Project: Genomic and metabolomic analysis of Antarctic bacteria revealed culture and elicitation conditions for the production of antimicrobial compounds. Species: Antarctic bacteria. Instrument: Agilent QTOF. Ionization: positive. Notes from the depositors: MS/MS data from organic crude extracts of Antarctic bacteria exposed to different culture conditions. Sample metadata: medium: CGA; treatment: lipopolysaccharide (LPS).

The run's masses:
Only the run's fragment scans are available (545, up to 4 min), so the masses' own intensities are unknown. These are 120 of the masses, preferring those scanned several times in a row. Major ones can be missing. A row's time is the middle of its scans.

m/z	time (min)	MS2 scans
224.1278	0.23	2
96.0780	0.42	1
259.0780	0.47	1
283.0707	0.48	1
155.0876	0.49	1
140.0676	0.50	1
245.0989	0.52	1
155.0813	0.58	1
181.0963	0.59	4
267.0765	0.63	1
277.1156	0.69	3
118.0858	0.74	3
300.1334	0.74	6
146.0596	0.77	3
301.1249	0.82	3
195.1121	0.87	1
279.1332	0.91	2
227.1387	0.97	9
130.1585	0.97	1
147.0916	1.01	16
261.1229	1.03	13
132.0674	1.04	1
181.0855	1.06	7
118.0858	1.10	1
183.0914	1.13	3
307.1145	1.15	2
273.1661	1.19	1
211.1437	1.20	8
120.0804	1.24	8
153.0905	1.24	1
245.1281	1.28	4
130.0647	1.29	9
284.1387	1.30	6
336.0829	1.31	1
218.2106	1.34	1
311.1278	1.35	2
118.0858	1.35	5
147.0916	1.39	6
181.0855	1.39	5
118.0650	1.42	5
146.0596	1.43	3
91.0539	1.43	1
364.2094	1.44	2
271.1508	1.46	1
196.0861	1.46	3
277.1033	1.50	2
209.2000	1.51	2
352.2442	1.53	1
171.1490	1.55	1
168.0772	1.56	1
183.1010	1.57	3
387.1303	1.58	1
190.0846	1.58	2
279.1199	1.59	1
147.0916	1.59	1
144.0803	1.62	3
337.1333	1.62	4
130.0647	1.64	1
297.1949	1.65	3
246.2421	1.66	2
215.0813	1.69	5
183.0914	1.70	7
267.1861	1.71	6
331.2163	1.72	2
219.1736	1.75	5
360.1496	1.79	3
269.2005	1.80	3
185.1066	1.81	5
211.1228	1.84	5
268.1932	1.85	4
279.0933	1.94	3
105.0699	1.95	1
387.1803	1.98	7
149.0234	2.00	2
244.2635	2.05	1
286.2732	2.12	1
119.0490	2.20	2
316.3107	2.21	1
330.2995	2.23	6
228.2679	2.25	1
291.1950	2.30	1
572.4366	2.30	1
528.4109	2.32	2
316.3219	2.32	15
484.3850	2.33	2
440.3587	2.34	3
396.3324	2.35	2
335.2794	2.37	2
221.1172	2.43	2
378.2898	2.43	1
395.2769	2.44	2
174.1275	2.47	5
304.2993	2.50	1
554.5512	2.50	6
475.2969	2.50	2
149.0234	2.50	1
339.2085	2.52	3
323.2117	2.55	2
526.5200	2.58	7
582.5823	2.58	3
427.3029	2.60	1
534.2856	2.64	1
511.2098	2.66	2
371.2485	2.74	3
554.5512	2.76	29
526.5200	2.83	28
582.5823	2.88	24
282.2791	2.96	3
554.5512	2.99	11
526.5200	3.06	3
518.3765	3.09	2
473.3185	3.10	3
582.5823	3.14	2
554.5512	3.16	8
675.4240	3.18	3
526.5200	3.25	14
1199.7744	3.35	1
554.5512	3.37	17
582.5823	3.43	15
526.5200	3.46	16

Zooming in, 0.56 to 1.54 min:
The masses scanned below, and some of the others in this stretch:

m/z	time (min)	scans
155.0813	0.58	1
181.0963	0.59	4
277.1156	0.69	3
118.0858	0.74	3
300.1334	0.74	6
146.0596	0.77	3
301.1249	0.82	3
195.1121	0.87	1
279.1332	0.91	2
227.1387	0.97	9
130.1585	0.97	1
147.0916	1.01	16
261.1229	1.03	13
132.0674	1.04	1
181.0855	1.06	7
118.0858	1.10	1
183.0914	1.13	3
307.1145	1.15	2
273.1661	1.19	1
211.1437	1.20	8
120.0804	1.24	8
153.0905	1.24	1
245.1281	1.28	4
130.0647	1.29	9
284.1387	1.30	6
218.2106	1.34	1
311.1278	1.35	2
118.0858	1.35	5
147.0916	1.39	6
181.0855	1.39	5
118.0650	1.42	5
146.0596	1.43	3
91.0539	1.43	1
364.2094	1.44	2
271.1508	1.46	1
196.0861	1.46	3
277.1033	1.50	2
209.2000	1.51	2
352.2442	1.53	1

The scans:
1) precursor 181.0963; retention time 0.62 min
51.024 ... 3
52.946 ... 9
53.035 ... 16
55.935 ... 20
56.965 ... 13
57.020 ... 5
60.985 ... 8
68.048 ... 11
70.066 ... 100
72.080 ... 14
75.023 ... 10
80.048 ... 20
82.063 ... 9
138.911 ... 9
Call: The ion is C9H13N2O2+. (p = 1.00).
Annotated peaks: m/z 68.048 C4H6N+ | m/z 70.066 C4H8N+ | m/z 72.080 C4H10N+ | m/z 80.048 C5H6N+ | m/z 82.063 C5H8N+ (C4H5NO2 lost)

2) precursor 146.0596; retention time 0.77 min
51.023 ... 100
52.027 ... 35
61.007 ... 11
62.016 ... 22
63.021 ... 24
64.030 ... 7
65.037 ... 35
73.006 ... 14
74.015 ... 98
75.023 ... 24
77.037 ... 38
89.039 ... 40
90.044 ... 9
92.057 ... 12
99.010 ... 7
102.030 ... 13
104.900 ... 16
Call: The ion is C9H8NO+. (p = 1.00).
Annotated peaks: m/z 51.023 C4H3+ (C5H5NO lost) | m/z 89.039 C7H5+ (C2H3NO lost)

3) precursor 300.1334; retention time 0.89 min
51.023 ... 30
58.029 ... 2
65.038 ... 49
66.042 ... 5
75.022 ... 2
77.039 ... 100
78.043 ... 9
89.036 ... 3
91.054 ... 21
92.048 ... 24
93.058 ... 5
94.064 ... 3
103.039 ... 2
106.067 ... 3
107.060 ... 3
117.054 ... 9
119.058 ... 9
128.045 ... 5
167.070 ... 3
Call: Likely formula C16H17N3O3 ([M+H]+, ion C16H18N3O3+). (p = 0.76).
Annotated peaks: m/z 51.023 C4H3+ | m/z 65.038 C5H5+ | m/z 77.039 C6H5+ | m/z 91.054 C7H7+ | m/z 92.048 C6H6N+ | m/z 117.054 C5H9O3+ | m/z 128.045 C4H6N3O2+

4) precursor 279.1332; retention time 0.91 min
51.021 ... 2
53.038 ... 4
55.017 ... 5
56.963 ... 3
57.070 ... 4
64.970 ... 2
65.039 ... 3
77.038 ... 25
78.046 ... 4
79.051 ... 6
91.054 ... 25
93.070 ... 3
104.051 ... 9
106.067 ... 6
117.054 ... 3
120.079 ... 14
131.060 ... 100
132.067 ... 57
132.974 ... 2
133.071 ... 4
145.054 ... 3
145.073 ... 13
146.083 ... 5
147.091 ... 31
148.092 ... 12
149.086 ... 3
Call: Likely alpha-ribazole, Cc1cc2ncn(C3OC(CO)C(O)C3O)c2cc1C (C14H18N2O4, [M+H]+). (p = 0.77).
Annotated peaks: m/z 53.038 C4H5+ | m/z 55.017 C3H3O+ | m/z 57.070 C4H9+ | m/z 77.038 C6H5+ phenyl | m/z 91.054 C7H7+ | m/z 120.079 C8H10N+ | m/z 131.060 C8H7N2+ | m/z 132.067 C5H10NO3+ | m/z 147.091 C9H11N2+ (piece *n1cnc2cc(C)c(C)cc21)
Candidates for C14H18N2O4 [M+H]+, with the chance of each: alpha-ribazole, Cc1cc2ncn(C3OC(CO)C(O)C3O)c2cc1C: 77% | 2-(5,6-dimethylbenzimidazol-1-yl)oxane-3,4,5-triol, Cc1cc2ncn(C3OCC(O)C(O)C3O)c2cc1C: 4% | not listed: 19%

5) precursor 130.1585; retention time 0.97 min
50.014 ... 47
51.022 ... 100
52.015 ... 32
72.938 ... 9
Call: The ion is C8H20N+.

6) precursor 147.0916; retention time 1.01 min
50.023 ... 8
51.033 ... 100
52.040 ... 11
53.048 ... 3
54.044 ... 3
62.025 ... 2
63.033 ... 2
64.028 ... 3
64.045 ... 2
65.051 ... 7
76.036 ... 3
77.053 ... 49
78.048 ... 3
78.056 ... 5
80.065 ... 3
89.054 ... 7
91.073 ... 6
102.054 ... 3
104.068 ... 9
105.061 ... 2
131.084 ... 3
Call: The ion is C9H11N2+. This scan alone may not settle the call. Much of the strong signal is not assigned to this ion.

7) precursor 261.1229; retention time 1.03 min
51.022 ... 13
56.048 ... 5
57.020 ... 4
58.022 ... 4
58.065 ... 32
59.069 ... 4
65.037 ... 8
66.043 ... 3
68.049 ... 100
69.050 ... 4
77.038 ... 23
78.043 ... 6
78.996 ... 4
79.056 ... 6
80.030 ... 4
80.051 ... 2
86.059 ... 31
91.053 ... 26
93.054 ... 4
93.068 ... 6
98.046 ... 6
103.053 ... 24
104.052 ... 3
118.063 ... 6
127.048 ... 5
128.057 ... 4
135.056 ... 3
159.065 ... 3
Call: Likely formula C14H16N2O3 ([M+H]+, ion C14H17N2O3+). (p = 0.97).
Annotated peaks: m/z 51.022 C4H3+ | m/z 56.048 C3H6N+ | m/z 58.065 C3H8N+ | m/z 65.037 C5H5+ | m/z 68.049 C4H6N+ | m/z 77.038 C6H5+ | m/z 86.059 C4H8NO+ | m/z 91.053 C7H7+ | m/z 93.054 C3H9O3+ | m/z 93.068 C7H9+ | m/z 103.053 C8H7+
Candidates for C14H16N2O3 [M+H]+, with the chance of each: cyclo(Phe-4-Hyp), O=C1C(Cc2ccccc2)N=C(O)C2CC(O)CN12: 33% | cyclo(-L-Phe-D-6-Hyp), O=C1C(Cc2ccccc2)N=C(O)C2(O)CCCN12: 7% | CC12CCC(=O)N1C(Cc1ccccc1)C(=O)N2O: 6% | O=C1NC(Cc2ccccc2)C(=O)N2CCC(O)C12: 5% | not listed: 49%

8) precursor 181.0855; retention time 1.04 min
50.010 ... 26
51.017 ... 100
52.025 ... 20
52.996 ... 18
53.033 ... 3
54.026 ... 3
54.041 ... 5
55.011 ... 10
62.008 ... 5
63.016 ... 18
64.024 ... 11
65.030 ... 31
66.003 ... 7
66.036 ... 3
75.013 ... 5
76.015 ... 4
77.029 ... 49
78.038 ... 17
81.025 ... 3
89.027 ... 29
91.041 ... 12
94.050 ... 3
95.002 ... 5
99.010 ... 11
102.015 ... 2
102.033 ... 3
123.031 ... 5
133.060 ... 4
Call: Best ion formula, uncertain: C10H13O3+. Much of the strong signal is not assigned to this ion.

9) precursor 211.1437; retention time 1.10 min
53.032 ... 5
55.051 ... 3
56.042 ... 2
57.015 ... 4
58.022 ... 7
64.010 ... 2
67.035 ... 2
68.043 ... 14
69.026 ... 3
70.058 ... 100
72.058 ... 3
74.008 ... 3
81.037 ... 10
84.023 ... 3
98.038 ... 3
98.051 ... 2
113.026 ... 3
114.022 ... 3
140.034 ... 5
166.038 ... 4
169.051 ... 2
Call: The ion is C11H19N2O2+. This scan alone may not settle the call. Much of the strong signal is not assigned to this ion.

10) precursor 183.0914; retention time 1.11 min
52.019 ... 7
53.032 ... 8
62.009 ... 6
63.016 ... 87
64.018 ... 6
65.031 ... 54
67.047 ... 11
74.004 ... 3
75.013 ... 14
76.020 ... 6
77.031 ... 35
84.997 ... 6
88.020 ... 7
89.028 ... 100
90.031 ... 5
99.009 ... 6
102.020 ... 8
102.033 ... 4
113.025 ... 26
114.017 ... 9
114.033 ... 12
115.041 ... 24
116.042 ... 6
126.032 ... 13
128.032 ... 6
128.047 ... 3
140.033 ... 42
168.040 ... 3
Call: Best ion formula, uncertain: C12H11N2+. This scan alone may not settle the call. Much of the strong signal is not assigned to this ion.

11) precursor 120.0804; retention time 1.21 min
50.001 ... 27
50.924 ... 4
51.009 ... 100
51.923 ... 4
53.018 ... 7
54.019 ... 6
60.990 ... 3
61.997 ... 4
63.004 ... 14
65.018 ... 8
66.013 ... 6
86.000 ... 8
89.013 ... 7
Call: The ion is C8H10N+. (p = 0.99).
Annotated peaks: m/z 50.001 C3N+ (C5H10 lost)

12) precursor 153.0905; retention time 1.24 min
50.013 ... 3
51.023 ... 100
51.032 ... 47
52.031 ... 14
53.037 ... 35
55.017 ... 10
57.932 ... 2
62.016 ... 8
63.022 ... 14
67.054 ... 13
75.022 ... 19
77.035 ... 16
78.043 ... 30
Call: Likely formula C9H12O2 ([M+H]+, ion C9H13O2+). (p = 0.92).
Annotated peaks: m/z 51.023 C4H3+ | m/z 53.037 C4H5+ | m/z 55.017 C3H3O+ (C6H10O lost) | m/z 63.022 C5H3+ (C4H10O2 lost) | m/z 67.054 C5H7+ (C4H6O2 lost)
Candidates for C9H12O2 [M+H]+, with the chance of each: Cumene hydroperoxide, CC(C)(OO)c1ccccc1: 9% | [2-(3-methylfuran-2-yl)cyclopropyl]methanol, Cc1ccoc1C1CC1CO: 7% | 2-(hydroxymethyl)-3,4-dimethylphenol, Cc1ccc(O)c(CO)c1C: 5% | not listed: 79%

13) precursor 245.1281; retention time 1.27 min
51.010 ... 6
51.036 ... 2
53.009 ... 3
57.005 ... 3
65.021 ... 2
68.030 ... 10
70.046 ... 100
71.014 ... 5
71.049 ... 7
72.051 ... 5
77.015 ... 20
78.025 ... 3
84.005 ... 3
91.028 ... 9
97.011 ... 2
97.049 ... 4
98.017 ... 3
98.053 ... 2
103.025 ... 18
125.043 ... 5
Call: Best ion formula, uncertain: C14H17N2O2+. This scan alone may not settle the call. Much of the strong signal is not assigned to this ion.

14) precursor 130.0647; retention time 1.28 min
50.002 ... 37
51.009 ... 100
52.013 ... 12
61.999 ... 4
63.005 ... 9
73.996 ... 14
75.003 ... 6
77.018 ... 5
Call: Likely Quinoline, c1ccc2ncccc2c1 (C9H7N, [M+H]+). (p = 0.74).
Annotated peaks: m/z 50.002 C3N+ (C6H8 lost)
Candidates for C9H7N [M+H]+, with the chance of each: Quinoline, c1ccc2ncccc2c1: 74% | Isoquinoline, c1ccc2cnccc2c1: 6% | not listed: 20%

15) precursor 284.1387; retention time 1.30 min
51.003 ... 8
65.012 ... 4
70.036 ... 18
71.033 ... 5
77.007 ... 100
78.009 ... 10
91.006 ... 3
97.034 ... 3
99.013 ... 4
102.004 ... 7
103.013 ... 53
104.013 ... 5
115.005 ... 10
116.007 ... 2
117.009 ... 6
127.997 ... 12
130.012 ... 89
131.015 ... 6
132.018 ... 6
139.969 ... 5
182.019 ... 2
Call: The ion is C16H18N3O2+. This scan alone may not settle the call. Much of the strong signal is not assigned to this ion.

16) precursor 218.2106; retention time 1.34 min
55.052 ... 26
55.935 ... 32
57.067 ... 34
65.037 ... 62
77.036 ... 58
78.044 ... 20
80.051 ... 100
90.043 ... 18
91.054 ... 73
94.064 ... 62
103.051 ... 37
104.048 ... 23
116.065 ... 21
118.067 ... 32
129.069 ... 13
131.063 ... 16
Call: Best ion formula, uncertain: C12H28NO2+. This scan alone may not settle the call. Much of the strong signal is not assigned to this ion.

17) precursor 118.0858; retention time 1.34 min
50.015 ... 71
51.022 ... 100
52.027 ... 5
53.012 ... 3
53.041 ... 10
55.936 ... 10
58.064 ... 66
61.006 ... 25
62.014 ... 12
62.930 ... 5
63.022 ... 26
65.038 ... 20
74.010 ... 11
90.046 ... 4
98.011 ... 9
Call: Best ion formula, uncertain: C5H12NO2+. (p = 0.67).
Annotated peaks: m/z 51.022 C4H3+ | m/z 58.064 C3H8N+ (C2H4O2 lost) | m/z 65.038 C5H5+ (2 H2O + NH3 lost)

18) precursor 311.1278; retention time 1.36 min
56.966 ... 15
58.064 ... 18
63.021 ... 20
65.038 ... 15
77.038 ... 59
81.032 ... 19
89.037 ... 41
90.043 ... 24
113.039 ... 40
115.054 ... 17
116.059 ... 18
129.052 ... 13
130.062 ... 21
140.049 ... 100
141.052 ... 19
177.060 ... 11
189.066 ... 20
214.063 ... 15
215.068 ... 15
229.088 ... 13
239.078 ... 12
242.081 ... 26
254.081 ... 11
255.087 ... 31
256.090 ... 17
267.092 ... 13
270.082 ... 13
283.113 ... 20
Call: Small ions: 58.064 C3H8N+.

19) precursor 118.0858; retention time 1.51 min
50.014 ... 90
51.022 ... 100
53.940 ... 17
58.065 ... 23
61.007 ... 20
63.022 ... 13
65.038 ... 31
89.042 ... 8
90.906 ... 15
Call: Best ion formula, uncertain: C5H12NO2+. (p = 0.67).
Annotated peaks: m/z 51.022 C4H3+ | m/z 58.065 C3H8N+ (C2H4O2 lost) | m/z 65.038 C5H5+ (2 H2O + NH3 lost)

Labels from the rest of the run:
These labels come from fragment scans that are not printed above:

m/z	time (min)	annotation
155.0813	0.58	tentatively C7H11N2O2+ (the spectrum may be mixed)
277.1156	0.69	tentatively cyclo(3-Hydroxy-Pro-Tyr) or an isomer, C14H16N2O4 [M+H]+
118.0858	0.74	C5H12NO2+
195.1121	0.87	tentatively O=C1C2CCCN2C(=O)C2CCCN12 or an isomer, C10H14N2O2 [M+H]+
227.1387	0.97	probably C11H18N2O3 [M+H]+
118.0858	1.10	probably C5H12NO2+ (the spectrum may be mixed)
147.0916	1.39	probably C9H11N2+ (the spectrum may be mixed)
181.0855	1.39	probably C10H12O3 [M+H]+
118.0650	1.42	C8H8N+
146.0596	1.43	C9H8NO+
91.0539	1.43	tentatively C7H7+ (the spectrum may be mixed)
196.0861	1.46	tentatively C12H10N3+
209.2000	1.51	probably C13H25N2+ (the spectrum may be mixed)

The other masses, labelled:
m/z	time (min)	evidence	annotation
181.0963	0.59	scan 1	C9H13N2O2+
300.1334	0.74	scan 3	probably C16H17N3O3 [M+H]+
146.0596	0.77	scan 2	C9H8NO+
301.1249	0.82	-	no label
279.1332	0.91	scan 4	likely alpha-ribazole, C14H18N2O4 [M+H]+
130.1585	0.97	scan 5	probably C8H20N+
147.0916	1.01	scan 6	probably C9H11N2+ (the spectrum may be mixed)
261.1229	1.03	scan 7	probably C14H16N2O3 [M+H]+
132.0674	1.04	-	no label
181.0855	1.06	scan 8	tentatively C10H13O3+ (the spectrum may be mixed)
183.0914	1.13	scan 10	tentatively C12H11N2+ (the spectrum may be mixed)
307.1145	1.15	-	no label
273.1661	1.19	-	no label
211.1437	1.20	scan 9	probably C11H19N2O2+ (the spectrum may be mixed)
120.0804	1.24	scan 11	C8H10N+
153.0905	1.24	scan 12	probably C9H12O2 [M+H]+
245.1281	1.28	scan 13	tentatively C14H17N2O2+ (the spectrum may be mixed)
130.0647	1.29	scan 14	likely Quinoline, C9H7N [M+H]+
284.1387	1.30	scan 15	probably C16H18N3O2+ (the spectrum may be mixed)
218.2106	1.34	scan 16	tentatively C12H28NO2+ (the spectrum may be mixed)
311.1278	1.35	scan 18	no label
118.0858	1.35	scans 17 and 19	tentatively C5H12NO2+
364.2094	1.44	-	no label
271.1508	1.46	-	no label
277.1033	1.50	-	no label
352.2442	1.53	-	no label